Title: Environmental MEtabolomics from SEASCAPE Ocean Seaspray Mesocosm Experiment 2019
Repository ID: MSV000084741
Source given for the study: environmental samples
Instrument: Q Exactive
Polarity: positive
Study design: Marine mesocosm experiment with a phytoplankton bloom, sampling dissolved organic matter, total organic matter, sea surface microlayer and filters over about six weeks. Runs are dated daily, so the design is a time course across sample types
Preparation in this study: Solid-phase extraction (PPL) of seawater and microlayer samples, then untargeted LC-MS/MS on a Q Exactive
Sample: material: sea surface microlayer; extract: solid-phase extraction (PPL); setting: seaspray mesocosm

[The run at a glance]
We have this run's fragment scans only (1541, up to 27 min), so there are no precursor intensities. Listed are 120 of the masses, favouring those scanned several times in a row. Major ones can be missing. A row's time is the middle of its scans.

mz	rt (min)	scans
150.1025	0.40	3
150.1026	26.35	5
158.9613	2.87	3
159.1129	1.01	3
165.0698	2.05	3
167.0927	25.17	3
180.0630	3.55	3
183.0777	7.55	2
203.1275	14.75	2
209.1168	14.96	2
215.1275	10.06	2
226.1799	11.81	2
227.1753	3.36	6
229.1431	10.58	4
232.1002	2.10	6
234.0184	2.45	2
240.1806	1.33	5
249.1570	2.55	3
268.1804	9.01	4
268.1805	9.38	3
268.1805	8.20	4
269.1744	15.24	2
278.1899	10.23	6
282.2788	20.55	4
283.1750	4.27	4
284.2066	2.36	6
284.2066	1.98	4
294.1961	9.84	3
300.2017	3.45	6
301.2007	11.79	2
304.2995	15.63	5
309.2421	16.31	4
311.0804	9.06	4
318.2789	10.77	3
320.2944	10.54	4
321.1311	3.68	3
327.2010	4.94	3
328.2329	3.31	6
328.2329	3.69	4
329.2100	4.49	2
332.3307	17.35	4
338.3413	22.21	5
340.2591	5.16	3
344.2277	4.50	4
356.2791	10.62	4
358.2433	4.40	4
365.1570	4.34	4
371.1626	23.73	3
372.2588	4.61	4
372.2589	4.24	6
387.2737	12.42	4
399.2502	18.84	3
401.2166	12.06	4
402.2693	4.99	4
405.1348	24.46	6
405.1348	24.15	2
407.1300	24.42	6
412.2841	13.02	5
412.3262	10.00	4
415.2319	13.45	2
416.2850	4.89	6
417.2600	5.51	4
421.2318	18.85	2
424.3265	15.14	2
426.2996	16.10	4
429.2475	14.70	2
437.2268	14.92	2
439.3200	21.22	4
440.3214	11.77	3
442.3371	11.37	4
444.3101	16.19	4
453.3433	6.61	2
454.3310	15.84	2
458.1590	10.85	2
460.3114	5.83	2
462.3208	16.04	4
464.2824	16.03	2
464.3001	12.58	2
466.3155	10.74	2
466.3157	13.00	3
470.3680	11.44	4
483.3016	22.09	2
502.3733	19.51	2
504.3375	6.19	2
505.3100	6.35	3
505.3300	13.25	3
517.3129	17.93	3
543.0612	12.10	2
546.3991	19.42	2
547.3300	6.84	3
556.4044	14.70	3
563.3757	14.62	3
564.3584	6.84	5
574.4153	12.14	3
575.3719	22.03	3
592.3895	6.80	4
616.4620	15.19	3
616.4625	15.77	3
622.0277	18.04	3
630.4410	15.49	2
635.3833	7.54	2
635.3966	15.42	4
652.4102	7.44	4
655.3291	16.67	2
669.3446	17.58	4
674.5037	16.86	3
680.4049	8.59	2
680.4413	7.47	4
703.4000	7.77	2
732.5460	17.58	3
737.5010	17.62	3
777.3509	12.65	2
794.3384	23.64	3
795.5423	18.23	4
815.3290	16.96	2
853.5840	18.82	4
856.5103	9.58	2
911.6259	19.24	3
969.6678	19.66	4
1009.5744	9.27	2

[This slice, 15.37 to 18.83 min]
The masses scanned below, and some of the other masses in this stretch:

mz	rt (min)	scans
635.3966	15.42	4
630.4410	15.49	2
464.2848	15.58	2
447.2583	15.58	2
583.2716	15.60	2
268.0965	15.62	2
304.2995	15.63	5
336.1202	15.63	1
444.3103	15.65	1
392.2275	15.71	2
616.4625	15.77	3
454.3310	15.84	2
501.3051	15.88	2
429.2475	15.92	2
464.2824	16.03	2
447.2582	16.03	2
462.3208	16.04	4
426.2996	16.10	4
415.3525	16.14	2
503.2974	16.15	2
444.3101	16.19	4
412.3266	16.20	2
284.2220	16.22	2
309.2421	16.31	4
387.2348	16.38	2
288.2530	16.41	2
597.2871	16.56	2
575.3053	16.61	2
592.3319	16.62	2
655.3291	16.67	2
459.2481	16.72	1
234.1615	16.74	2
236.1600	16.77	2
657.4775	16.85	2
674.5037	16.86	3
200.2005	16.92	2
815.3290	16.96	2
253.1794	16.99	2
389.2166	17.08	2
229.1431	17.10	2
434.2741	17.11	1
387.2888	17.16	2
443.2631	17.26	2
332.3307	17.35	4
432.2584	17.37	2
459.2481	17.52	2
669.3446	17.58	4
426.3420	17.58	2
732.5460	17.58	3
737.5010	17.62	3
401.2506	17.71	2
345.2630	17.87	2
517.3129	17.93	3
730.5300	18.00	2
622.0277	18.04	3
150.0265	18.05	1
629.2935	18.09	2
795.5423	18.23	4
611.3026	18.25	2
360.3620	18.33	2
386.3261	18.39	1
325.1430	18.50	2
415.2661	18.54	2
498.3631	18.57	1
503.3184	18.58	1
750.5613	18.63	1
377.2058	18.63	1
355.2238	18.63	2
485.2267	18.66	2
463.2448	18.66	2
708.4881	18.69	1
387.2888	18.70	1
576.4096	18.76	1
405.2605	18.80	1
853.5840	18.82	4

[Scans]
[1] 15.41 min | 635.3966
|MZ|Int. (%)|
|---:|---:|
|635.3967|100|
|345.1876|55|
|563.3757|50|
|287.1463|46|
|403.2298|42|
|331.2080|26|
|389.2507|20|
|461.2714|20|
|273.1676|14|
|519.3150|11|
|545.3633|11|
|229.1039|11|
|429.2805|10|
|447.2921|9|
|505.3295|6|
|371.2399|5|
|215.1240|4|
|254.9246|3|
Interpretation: C30H60NaO12+; most likely C30H60O12 as [M+Na]+. No structure assigned. (p = 0.95).
Peak assignments:
  635.3967 = C30H60NaO12+ (precursor)
  563.3757 = C27H56NaO10+ (C3H4O2 lost)
  461.2714 = C21H42NaO9+
  447.2921 = C21H44NaO8+
  429.2805 = C21H42NaO7+
  403.2298 = C18H36NaO8+
  389.2507 = C18H38NaO7+
  371.2399 = C18H36NaO6+
  345.1876 = C15H30NaO7+
  331.2080 = C15H32NaO6+
  287.1463 = C12H24NaO6+
  273.1676 = C12H26NaO5+
  229.1039 = C9H18NaO5+
Possible structures for C30H60O12 [M+Na]+ (probability):
  CC(O)COC(C)COC(C)COC(C)COC(C)COC(C)COC(C)COC(C)COC(C)COCCC(=O)O (0.07)
  CC(O)COC(C)COC(C)COC(C)COC(C)COC(C)COC(C)COC(C)COC(C)COC(C)C(=O)O (in silico) (0.03)
  not listed (0.90)

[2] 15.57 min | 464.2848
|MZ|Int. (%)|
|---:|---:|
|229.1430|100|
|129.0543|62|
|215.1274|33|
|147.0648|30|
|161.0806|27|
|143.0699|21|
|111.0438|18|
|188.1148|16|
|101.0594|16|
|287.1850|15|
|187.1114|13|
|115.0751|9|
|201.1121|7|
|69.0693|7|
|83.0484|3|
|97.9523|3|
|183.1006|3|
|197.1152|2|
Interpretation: C22H42NO9+; most likely C22H38O9 as [M+NH4]+. No structure assigned. (p = 0.98).
Peak assignments:
  287.1850 = C15H27O5+
  229.1430 = C12H21O4+
  215.1274 = C11H19O4+
  201.1121 = C10H17O4+
  187.1114 = C13H15O+
  161.0806 = C7H13O4+
  147.0648 = C6H11O4+
  143.0699 = C7H11O3+
  129.0543 = C6H9O3+
  115.0751 = C6H11O2+
  111.0438 = C6H7O2+
  101.0594 = C5H9O2+
  69.0693 = C5H9+

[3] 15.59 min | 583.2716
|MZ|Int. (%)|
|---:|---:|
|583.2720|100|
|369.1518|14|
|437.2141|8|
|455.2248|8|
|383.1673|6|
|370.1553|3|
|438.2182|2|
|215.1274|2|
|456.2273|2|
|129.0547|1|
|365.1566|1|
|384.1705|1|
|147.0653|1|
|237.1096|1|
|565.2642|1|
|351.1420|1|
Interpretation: C27H44NaO12+; most likely C27H44O12 as [M+Na]+. No structure assigned. (p = 0.97). Class: Carboxylic acids and derivatives.
Peak assignments:
  583.2720 = C27H44NaO12+ (precursor)
  455.2248 = C21H36NaO9+
  437.2141 = C21H34NaO8+
  383.1673 = C17H28NaO8+
  369.1518 = C16H26NaO8+
  365.1566 = C17H26NaO7+
  237.1096 = C11H18NaO4+
  215.1274 = C11H19O4+
  147.0653 = C6H11O4+
  129.0547 = C6H9O3+

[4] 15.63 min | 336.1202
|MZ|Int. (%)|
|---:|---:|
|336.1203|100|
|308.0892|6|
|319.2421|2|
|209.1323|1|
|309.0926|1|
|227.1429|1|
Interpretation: C18H19NNaO4+; most likely C18H19NO4 as [M+Na]+. No structure assigned. (p = 0.92).
Peak assignments:
  336.1203 = C18H19NNaO4+ (precursor)
  308.0892 = C16H15NNaO4+ (C2H4 lost)
  227.1429 = C16H19O+
  209.1323 = C16H17+
Possible structures for C18H19NO4 [M+Na]+ (probability):
  Coumarin 314, CCOC(=O)c1cc2cc3c4c(c2oc1=O)CCCN4CCC3 (0.48)
  CCOC(=O)c1c(-c2ccccc2)c(C(C)=O)c(=O)n(C)c1C (0.03)
  not listed (0.49)

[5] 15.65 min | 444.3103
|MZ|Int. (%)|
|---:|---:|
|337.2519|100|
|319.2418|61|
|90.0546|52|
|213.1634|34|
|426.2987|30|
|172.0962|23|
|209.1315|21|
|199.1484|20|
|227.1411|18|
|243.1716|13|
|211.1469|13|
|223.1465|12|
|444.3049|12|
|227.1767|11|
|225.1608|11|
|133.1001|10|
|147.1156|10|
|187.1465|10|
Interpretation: Likely Ala-CA, CC(NC(=O)CCC(C)C1CCC2C3C(O)CC4CC(O)CCC4(C)C3CC(O)C12C)C(=O)O or a close isomer (C27H45NO6, [M+H-2H2O]+). (p = 0.89). Class: Steroids and steroid derivatives.
Peak assignments:
  444.3049 = C27H42NO4+ (precursor)
  426.2987 = C27H40NO3+ (H2O lost)
  337.2519 = C24H33O+
  319.2418 = C24H31+
  213.1634 = C16H21+
  211.1469 = C16H19+
  209.1315 = C16H17+
  199.1484 = C15H19+
  172.0962 = C8H14NO3+
  147.1156 = C11H15+
  133.1001 = C10H13+
  90.0546 = C3H8NO2+
Possible structures for C27H45NO6 [M+H-2H2O]+ (probability):
  Ala-CA, CC(NC(=O)CCC(C)C1CCC2C3C(O)CC4CC(O)CCC4(C)C3CC(O)C12C)C(=O)O (0.22)
  Cholylsarcosine, CC(CCC(=O)N(C)CC(=O)O)C1CCC2C3C(O)CC4CC(O)CCC4(C)C3CC(O)C12C (0.16)
  not listed (0.62)

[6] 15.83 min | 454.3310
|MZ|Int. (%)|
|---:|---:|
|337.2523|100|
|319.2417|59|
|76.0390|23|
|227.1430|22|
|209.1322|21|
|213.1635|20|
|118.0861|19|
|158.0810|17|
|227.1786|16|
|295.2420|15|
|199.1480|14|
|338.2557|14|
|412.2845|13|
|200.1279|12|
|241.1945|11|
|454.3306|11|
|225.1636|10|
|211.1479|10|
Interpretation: C29H44NO3+; most likely C29H47NO5 as [M+H-2H2O]+. No structure assigned. (p = 0.72). Class: Steroids and steroid derivatives.
Peak assignments:
  454.3306 = C29H44NO3+ (precursor)
  412.2845 = C26H38NO3+ (C3H6 lost)
  337.2523 = C24H33O+
  319.2417 = C24H31+
  295.2420 = C22H31+
  241.1945 = C18H25+
  227.1786 = C17H23+
  227.1430 = C16H19O+
  225.1636 = C17H21+
  213.1635 = C16H21+
  211.1479 = C16H19+
  209.1322 = C16H17+
  200.1279 = C10H18NO3+
  199.1480 = C15H19+
  158.0810 = C7H12NO3+
  118.0861 = C5H12NO2+
  76.0390 = C2H6NO2+

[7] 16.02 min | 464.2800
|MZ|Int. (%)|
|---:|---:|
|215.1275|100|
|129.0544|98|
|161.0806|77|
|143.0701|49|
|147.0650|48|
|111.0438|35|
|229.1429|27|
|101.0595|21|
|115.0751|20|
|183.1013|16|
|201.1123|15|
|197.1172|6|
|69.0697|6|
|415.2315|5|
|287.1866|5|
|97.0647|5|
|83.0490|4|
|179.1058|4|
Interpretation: Low-mass fragments fit 161.0806 C7H13O4+, 147.0650 C6H11O4+, 143.0701 C7H11O3+, 129.0544 C6H9O3+, 115.0751 C6H11O2+, 111.0438 C6H7O2+, 101.0595 C5H9O2+, 69.0697 C5H9+. Tentative formulas, best first: C29H38NO4+ 0.38. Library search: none.

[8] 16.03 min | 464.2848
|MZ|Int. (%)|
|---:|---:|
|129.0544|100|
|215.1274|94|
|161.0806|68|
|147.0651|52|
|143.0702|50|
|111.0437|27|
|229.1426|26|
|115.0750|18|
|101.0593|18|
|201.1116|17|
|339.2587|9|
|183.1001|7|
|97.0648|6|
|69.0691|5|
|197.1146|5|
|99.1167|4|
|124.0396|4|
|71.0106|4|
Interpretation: C22H42NO9+; most likely C22H38O9 as [M+NH4]+. No structure assigned. (p = 0.96).
Peak assignments:
  229.1426 = C12H21O4+
  215.1274 = C11H19O4+
  201.1116 = C10H17O4+
  161.0806 = C7H13O4+
  147.0651 = C6H11O4+
  143.0702 = C7H11O3+
  129.0544 = C6H9O3+
  115.0750 = C6H11O2+
  111.0437 = C6H7O2+
  101.0593 = C5H9O2+
  99.1167 = C7H15+
  97.0648 = C6H9O+
  69.0691 = C5H9+

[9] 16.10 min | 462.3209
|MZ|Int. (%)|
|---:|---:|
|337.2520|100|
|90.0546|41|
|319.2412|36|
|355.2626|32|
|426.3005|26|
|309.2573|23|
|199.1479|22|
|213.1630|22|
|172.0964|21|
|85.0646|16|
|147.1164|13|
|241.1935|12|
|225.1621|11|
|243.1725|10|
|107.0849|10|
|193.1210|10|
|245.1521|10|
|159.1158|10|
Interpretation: The ion is C27H44NO5+. (p = 1.00). Class: Steroids and steroid derivatives.
Peak assignments:
  426.3005 = C27H40NO3+ (2 H2O lost)
  355.2626 = C24H35O2+
  337.2520 = C24H33O+
  319.2412 = C24H31+
  309.2573 = C23H33+
  213.1630 = C16H21+
  199.1479 = C15H19+
  193.1210 = C12H17O2+
  172.0964 = C8H14NO3+
  159.1158 = C12H15+
  147.1164 = C11H15+
  107.0849 = C8H11+
  90.0546 = C3H8NO2+
  85.0646 = C5H9O+

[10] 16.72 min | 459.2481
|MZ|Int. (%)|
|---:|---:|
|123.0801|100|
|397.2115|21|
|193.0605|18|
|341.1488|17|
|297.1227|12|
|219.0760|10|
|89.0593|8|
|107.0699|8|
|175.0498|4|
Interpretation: C25H35N2O6+; most likely C25H34N2O6 as [M+H]+. No structure assigned. (p = 0.89).
Peak assignments:
  397.2115 = C23H29N2O4+ (C2H6O2 lost)
  341.1488 = C19H21N2O4+
  297.1227 = C17H17N2O3+
  219.0760 = C11H11N2O3+
  193.0605 = C9H9N2O3+
  175.0498 = C9H7N2O2+
  123.0801 = C8H11O+
  107.0699 = C4H11O3+

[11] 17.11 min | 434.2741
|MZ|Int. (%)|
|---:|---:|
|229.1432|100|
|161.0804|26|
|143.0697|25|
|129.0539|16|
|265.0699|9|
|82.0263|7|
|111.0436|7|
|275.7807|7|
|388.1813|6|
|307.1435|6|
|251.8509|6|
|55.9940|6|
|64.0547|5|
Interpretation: Tentative composition C21H40NO8+. (p = 0.70).
Peak assignments:
  229.1432 = C12H21O4+
  161.0804 = C7H13O4+
  143.0697 = C7H11O3+
  129.0539 = C6H9O3+
  111.0436 = C6H7O2+

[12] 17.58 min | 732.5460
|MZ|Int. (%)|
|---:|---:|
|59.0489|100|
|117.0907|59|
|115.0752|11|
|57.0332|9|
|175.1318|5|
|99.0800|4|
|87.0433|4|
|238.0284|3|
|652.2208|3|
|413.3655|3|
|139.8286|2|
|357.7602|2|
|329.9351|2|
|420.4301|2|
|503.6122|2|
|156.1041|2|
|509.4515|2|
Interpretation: C36H74O13, seen as [M+NH4]+; assigned to PPG (12), CC(O)COC(C)COC(C)COC(C)COC(C)COC(C)COC(C)COC(C)COC(C)COC(C)COC(C)COC(C)CO. (p = 0.94). Class: Organooxygen compounds.
Peak assignments:
  175.1318 = C9H19O3+
  117.0907 = C6H13O2+
  115.0752 = C6H11O2+
  59.0489 = C3H7O+
  57.0332 = C3H5O+
Possible structures for C36H74O13 [M+NH4]+ (probability):
  PPG (12), CC(O)COC(C)COC(C)COC(C)COC(C)COC(C)COC(C)COC(C)COC(C)COC(C)COC(C)COC(C)CO (0.94)
  not listed (0.06)

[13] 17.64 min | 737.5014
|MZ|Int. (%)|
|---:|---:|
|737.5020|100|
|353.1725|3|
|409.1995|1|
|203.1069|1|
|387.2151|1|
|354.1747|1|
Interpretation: Appears at about the same time as scan 12, and together they fit one molecule, C36H74O13, as [M+NH4]+ there and [M+Na]+ here. [M+Na]+ of C36H74O13, probably PPG (12), CC(O)COC(C)COC(C)COC(C)COC(C)COC(C)COC(C)COC(C)COC(C)COC(C)COC(C)COC(C)CO. (p = 0.89). Class: Organooxygen compounds. This ion alone may not settle the call.
Peak assignments:
  737.5020 = C36H74NaO13+ (precursor)
  387.2151 = C23H31O5+
  203.1069 = C13H15O2+

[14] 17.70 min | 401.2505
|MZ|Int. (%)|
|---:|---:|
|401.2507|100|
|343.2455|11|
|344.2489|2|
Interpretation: Tentative composition C19H38NaO7+. (p = 0.68).
Peak assignments:
  401.2507 = C19H38NaO7+ (precursor)
  343.2455 = C17H36NaO5+ (C2H2O2 lost)

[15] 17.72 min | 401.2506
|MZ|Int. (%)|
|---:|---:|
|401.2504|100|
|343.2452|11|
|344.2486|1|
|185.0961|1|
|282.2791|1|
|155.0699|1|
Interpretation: Tentative composition C19H38NaO7+. (p = 0.54).
Peak assignments:
  401.2504 = C19H38NaO7+ (precursor)
  343.2452 = C17H36NaO5+ (C2H2O2 lost)
  185.0961 = C13H13O+
  155.0699 = C8H11O3+

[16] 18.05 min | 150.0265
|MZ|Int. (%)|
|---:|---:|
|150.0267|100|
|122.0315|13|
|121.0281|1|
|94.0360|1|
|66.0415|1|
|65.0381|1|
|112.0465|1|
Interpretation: Mass differences fit CO to 122.0315. No formula scored well. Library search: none.

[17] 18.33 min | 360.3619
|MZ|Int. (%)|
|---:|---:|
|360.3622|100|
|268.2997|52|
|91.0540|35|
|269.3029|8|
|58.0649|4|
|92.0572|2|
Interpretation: Cetalkonium, CCCCCCCCCCCCCCCC[N+](C)(C)Cc1ccccc1 or a close isomer (C25H46N, [M]+). (p = 0.97). Class: Benzene and substituted derivatives.
Peak assignments:
  360.3622 = C25H46N+ (precursor)
  268.2997 = C18H38N+ (C7H8 lost)
  91.0540 = C7H7+
  58.0649 = C3H8N+

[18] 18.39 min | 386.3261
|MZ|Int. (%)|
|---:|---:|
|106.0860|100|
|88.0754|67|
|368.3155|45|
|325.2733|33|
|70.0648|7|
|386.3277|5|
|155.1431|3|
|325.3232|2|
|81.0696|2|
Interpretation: The ion is C22H44NO4+. (p = 1.00). Class: Fatty Acyls.
Peak assignments:
  386.3277 = C22H44NO4+ (precursor)
  368.3155 = C22H42NO3+ (H2O lost)
  325.2733 = C20H37O3+ (C2H7NO lost)
  106.0860 = C4H12NO2+
  88.0754 = C4H10NO+
  70.0648 = C4H8N+

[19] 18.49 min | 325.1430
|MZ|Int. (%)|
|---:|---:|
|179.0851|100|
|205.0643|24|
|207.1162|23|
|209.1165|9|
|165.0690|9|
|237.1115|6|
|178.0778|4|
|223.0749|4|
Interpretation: C20H21O4+; most likely C20H20O4 as [M+H]+. No structure assigned. (p = 0.94).
Peak assignments:
  237.1115 = C13H17O4+ (C7H4 lost)
  209.1165 = C12H17O3+
  207.1162 = C16H15+
  205.0643 = C15H9O+
  179.0851 = C14H11+
  165.0690 = C13H9+

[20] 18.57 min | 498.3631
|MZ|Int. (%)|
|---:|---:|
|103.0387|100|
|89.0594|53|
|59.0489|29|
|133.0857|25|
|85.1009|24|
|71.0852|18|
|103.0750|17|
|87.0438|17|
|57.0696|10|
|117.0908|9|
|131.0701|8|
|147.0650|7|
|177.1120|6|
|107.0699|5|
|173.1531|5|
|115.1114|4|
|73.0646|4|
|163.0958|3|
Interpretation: C24H52NO9+; most likely C24H48O9 as [M+NH4]+. No structure assigned. (p = 0.99).
Peak assignments:
  177.1120 = C8H17O4+
  173.1531 = C10H21O2+
  147.0650 = C6H11O4+
  133.0857 = C6H13O3+
  131.0701 = C6H11O3+
  117.0908 = C6H13O2+
  115.1114 = C7H15O+
  107.0699 = C4H11O3+
  103.0750 = C5H11O2+
  103.0387 = C4H7O3+
  89.0594 = C4H9O2+
  87.0438 = C4H7O2+
  85.1009 = C6H13+
  71.0852 = C5H11+
  59.0489 = C3H7O+
  57.0696 = C4H9+
Possible structures for C24H48O9 [M+NH4]+ (probability):
  CCCCCCCCCCOCCOCCOCCOCCOCCOCCOCC(=O)O (0.58)
  not listed (0.42)

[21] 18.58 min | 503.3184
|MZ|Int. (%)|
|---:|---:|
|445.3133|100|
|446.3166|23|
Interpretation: Appears at about the same time as scan 20, and together they fit one molecule, C24H48O9, as [M+NH4]+ there and [M+Na]+ here. So this ion is probably C24H48NaO9+.
Peak assignments:
  445.3133 = C22H46NaO7+ (C2H2O2 lost)
Possible structures for C24H48O9 [M+Na]+ (probability):
  CCCCCCCCCCOCCOCCOCCOCCOCCOCCOCC(=O)O (0.43)
  not listed (0.57)

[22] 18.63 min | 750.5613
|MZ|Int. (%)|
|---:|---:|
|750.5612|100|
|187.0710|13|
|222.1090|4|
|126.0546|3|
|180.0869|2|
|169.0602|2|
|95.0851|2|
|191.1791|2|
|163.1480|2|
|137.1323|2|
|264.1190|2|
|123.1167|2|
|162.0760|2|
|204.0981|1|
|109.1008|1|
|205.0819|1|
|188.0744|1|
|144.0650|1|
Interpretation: C42H76N3O8+; most likely C42H75N3O8 as [M+H]+. No structure assigned. (p = 0.96). Class: Prenol lipids.
Peak assignments:
  750.5612 = C42H76N3O8+ (precursor)
  264.1190 = C9H18N3O6+
  205.0819 = C7H13N2O5+
  204.0981 = C7H14N3O4+
  191.1791 = C14H23+
  187.0710 = C7H11N2O4+
  180.0869 = C6H14NO5+
  169.0602 = C7H9N2O3+
  163.1480 = C12H19+
  162.0760 = C6H12NO4+
  144.0650 = C6H10NO3+
  137.1323 = C10H17+
  126.0546 = C6H8NO2+
  123.1167 = C9H15+
  109.1008 = C8H13+
  95.0851 = C7H11+
Possible structures for C42H75N3O8 [M+H]+ (probability):
  bacteriohopane-,32,33,34-triol-35-cyclitolguanine, CC(CCC(O)C(O)C(O)COC1C(N=C(N)N)C(O)C(O)C1(O)CO)C1CCC2(C)C1CCC1(C)C2CCC2C3(C)CCCC(C)(C)C3CCC21C (0.43)
  not listed (0.57)

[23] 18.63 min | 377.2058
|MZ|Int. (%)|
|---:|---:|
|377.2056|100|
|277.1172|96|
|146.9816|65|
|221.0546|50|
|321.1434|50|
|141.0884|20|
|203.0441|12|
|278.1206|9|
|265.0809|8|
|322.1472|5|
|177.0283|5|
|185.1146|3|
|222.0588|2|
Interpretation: C16H35NaO6P+; most likely C16H35O6P as [M+Na]+. No structure assigned. (p = 0.99). Class: Organic phosphoric acids and derivatives.
Peak assignments:
  377.2056 = C16H35NaO6P+ (precursor)
  321.1434 = C12H27NaO6P+ (C4H8 lost)
  277.1172 = C10H23NaO5P+
  265.0809 = C8H19NaO6P+
  221.0546 = C6H15NaO5P+
  203.0441 = C6H13NaO4P+
  177.0283 = C4H11NaO4P+
  146.9816 = C2H5NaO4P+
  141.0884 = C6H14NaO2+
Possible structures for C16H35O6P [M+Na]+ (probability):
  CCCCOCCOP(=O)(OCCCC)OCCOCCCC (in silico) (0.22)
  not listed (0.78)

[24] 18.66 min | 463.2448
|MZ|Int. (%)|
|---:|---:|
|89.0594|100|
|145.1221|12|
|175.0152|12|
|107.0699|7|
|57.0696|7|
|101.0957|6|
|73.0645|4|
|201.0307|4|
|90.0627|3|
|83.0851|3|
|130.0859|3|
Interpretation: The ion is C22H40O8P+. (p = 0.91).
Peak assignments:
  175.0152 = C6H8O4P+
  145.1221 = C8H17O2+
  107.0699 = C4H11O3+
  101.0957 = C6H13O+
  89.0594 = C4H9O2+
  73.0645 = C4H9O+
  57.0696 = C4H9+

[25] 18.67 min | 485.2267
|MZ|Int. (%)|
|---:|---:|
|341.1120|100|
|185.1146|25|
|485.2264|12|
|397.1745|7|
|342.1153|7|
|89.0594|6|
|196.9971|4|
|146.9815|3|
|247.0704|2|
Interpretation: C22H39NaO8P+; most likely C22H39O8P as [M+Na]+. No structure assigned. (p = 0.95). Class: Organic phosphoric acids and derivatives.
Peak assignments:
  485.2264 = C22H39NaO8P+ (precursor)
  397.1745 = C18H31NaO6P+ (C4H8O2 lost)
  341.1120 = C14H23NaO6P+
  196.9971 = C6H7NaO4P+
  185.1146 = C8H18NaO3+
  89.0594 = C4H9O2+
Possible structures for C22H39O8P [M+Na]+ (probability):
  CCCCOCCOCCOP(=O)(OCCOCCOCCCC)Oc1ccccc1 (in silico) (0.21)
  not listed (0.79)

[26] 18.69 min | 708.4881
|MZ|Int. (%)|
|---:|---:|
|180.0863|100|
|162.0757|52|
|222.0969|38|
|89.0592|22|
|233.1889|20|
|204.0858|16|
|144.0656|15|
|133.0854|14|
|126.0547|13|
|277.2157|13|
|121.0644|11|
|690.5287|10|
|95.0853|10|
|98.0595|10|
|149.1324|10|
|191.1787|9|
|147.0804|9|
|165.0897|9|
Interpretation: The ion is C36H70NO12+. (p = 0.95). Class: Benzene and substituted derivatives. A better scan would help confirm this.
Peak assignments:
  277.2157 = C18H29O2+
  233.1889 = C16H25O+
  222.0969 = C8H16NO6+
  204.0858 = C8H14NO5+
  191.1787 = C14H23+
  180.0863 = C6H14NO5+
  162.0757 = C6H12NO4+
  149.1324 = C11H17+
  147.0804 = C10H11O+
  133.0854 = C6H13O3+
  121.0644 = C8H9O+
  95.0853 = C7H11+
  89.0592 = C4H9O2+

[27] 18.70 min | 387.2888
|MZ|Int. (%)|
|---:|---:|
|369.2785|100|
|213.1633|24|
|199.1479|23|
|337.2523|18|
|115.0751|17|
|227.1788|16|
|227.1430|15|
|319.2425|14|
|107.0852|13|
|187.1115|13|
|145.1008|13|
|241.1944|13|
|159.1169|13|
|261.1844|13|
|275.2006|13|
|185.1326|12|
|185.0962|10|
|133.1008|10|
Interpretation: The ion is C25H39O3+. (p = 1.00). Class: Steroids and steroid derivatives.
Peak assignments:
  369.2785 = C25H37O2+ (H2O lost)
  337.2523 = C24H33O+
  275.2006 = C18H27O2+
  261.1844 = C17H25O2+
  241.1944 = C18H25+
  227.1788 = C17H23+
  227.1430 = C16H19O+
  213.1633 = C16H21+
  199.1479 = C15H19+
  187.1115 = C13H15O+
  185.1326 = C14H17+
  185.0962 = C13H13O+
  159.1169 = C12H15+
  145.1008 = C11H13+
  133.1008 = C10H13+
  115.0751 = C6H11O2+
  107.0852 = C8H11+

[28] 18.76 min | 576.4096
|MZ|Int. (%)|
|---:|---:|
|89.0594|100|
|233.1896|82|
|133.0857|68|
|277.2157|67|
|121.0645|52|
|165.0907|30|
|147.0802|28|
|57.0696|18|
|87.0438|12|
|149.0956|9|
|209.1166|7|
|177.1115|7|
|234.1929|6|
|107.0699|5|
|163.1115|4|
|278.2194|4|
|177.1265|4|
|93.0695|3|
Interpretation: Tentatively Anapoe-X-114, CC(C)(C)CC(C)(C)c1ccc(OCCOCCOCCOCCOCCOCCOCCOCCO)cc1 (C30H54O9, [M+NH4]+). (p = 0.51).
Peak assignments:
  277.2157 = C18H29O2+
  233.1896 = C16H25O+
  209.1166 = C12H17O3+
  177.1115 = C8H17O4+
  165.0907 = C10H13O2+
  163.1115 = C11H15O+
  149.0956 = C10H13O+
  147.0802 = C10H11O+
  133.0857 = C6H13O3+
  121.0645 = C8H9O+
  107.0699 = C4H11O3+
  89.0594 = C4H9O2+
  87.0438 = C4H7O2+
  57.0696 = C4H9+
Possible structures for C30H54O9 [M+NH4]+ (probability):
  Anapoe-X-114, CC(C)(C)CC(C)(C)c1ccc(OCCOCCOCCOCCOCCOCCOCCOCCO)cc1 (0.51)
  CCCCCCCCc1ccc(OCCOCCOCCOCCOCCOCCOCCOCCO)cc1 (0.11)
  not listed (0.38)

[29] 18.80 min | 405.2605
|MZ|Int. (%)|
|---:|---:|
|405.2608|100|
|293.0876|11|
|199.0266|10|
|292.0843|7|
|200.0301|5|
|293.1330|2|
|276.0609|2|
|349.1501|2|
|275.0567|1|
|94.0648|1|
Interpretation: The ion is C22H38NaO5+. A better scan would help confirm this.

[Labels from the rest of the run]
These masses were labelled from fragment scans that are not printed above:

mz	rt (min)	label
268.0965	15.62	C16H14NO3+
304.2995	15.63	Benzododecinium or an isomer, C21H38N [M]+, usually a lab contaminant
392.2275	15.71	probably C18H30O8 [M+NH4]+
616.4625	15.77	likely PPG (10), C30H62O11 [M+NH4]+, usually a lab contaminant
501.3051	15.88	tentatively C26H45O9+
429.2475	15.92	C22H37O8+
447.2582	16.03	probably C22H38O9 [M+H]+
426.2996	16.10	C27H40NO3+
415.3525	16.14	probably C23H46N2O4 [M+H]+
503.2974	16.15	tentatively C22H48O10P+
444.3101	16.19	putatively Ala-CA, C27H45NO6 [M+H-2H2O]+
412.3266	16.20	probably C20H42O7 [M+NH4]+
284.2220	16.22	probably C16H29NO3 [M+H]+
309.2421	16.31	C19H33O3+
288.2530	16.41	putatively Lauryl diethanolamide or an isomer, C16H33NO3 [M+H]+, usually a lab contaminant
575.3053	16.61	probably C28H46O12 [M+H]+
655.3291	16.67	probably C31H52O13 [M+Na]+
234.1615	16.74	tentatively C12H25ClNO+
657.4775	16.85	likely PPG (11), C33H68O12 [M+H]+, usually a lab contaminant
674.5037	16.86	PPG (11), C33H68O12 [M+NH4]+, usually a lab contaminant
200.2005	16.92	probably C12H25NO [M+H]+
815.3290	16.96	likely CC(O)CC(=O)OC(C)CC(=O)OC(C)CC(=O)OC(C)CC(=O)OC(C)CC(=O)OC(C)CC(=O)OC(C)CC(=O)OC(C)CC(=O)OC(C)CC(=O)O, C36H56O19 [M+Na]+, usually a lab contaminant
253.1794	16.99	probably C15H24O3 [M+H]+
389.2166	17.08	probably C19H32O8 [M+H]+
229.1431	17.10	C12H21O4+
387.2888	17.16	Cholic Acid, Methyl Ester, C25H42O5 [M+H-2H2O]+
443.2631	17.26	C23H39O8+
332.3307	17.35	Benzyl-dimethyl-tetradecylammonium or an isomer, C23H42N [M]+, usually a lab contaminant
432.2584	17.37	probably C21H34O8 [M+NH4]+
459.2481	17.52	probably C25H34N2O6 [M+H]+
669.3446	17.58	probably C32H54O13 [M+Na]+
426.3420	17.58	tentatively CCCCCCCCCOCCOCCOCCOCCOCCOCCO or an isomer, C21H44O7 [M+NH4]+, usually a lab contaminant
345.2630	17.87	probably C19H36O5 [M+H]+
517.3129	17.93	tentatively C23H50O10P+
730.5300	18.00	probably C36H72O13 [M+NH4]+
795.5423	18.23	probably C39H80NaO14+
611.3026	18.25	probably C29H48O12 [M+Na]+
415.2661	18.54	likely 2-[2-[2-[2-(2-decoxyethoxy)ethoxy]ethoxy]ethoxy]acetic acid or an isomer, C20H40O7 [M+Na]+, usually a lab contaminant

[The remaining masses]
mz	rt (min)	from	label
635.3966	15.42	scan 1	probably C30H60O12 [M+Na]+
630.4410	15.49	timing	probably [M+NH4]+ of the molecule that gives 635.3966 (C30H60O12)
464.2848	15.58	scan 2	probably C22H38O9 [M+NH4]+
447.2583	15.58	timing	probably [M+H]+ of the molecule that gives 464.2848 (C22H38O9)
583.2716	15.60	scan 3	probably C27H44O12 [M+Na]+
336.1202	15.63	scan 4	probably C18H19NO4 [M+Na]+
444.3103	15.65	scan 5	likely Ala-CA or an isomer, C27H45NO6 [M+H-2H2O]+
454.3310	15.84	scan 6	probably C29H47NO5 [M+H-2H2O]+
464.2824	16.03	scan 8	probably C22H38O9 [M+NH4]+
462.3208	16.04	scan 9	C27H44NO5+
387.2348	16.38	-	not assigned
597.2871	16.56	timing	probably [M+Na]+ of the molecule that gives 575.3053 (C28H46O12)
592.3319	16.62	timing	probably [M+NH4]+ of the molecule that gives 575.3053 (C28H46O12)
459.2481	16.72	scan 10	probably C25H34N2O6 [M+H]+
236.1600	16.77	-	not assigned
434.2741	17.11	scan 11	tentatively C21H40NO8+
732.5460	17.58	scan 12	PPG (12), C36H74O13 [M+NH4]+, usually a lab contaminant
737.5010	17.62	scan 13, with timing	probably [M+Na]+ of the molecule that gives 732.5460 (PPG (12)), usually a lab contaminant
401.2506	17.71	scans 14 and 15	tentatively C19H38NaO7+
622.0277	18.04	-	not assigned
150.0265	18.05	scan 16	not assigned
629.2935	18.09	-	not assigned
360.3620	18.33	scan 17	Cetalkonium or an isomer, C25H46N [M]+, usually a lab contaminant
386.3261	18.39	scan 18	C22H44NO4+
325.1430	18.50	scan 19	probably C20H20O4 [M+H]+
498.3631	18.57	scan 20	probably C24H48O9 [M+NH4]+
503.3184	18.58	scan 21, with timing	probably [M+Na]+ of the molecule that gives 498.3631 (C24H48O9)
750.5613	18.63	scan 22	probably C42H75N3O8 [M+H]+
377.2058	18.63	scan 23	probably C16H35O6P [M+Na]+
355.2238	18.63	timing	probably [M+H]+ of the molecule that gives 377.2058 (C16H35O6P)
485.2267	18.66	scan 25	probably C22H39O8P [M+Na]+
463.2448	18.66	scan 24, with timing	probably [M+H]+ of the molecule that gives 485.2267 (C22H39O8P)
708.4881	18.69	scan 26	probably C36H70NO12+
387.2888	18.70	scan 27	C25H39O3+
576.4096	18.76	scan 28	tentatively Anapoe-X-114, C30H54O9 [M+NH4]+, usually a lab contaminant
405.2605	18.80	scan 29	probably C22H38NaO5+
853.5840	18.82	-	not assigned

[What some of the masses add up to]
- At 15.42 min, 2 masses probably come from one molecule, C30H60O12: 635.3966 [M+Na]+ and 630.4410 [M+NH4]+.
- At 15.58 min, 2 masses probably come from one molecule, C22H38O9: 464.2848 [M+NH4]+ and 447.2583 [M+H]+.
- At 16.61 min, 3 masses probably come from one molecule, C28H46O12: 575.3053 [M+H]+, 597.2871 [M+Na]+ and 592.3319 [M+NH4]+.
- At 17.58 min, 2 masses probably come from one molecule, PPG (12) (C36H74O13), usually a lab contaminant: 732.5460 [M+NH4]+ and 737.5010 [M+Na]+.
- At 18.57 min, 2 masses probably come from one molecule, C24H48O9: 498.3631 [M+NH4]+ and 503.3184 [M+Na]+.
- At 18.63 min, 2 masses probably come from one molecule, C16H35O6P: 377.2058 [M+Na]+ and 355.2238 [M+H]+.
- At 18.66 min, 2 masses probably come from one molecule, C22H39O8P: 485.2267 [M+Na]+ and 463.2448 [M+H]+.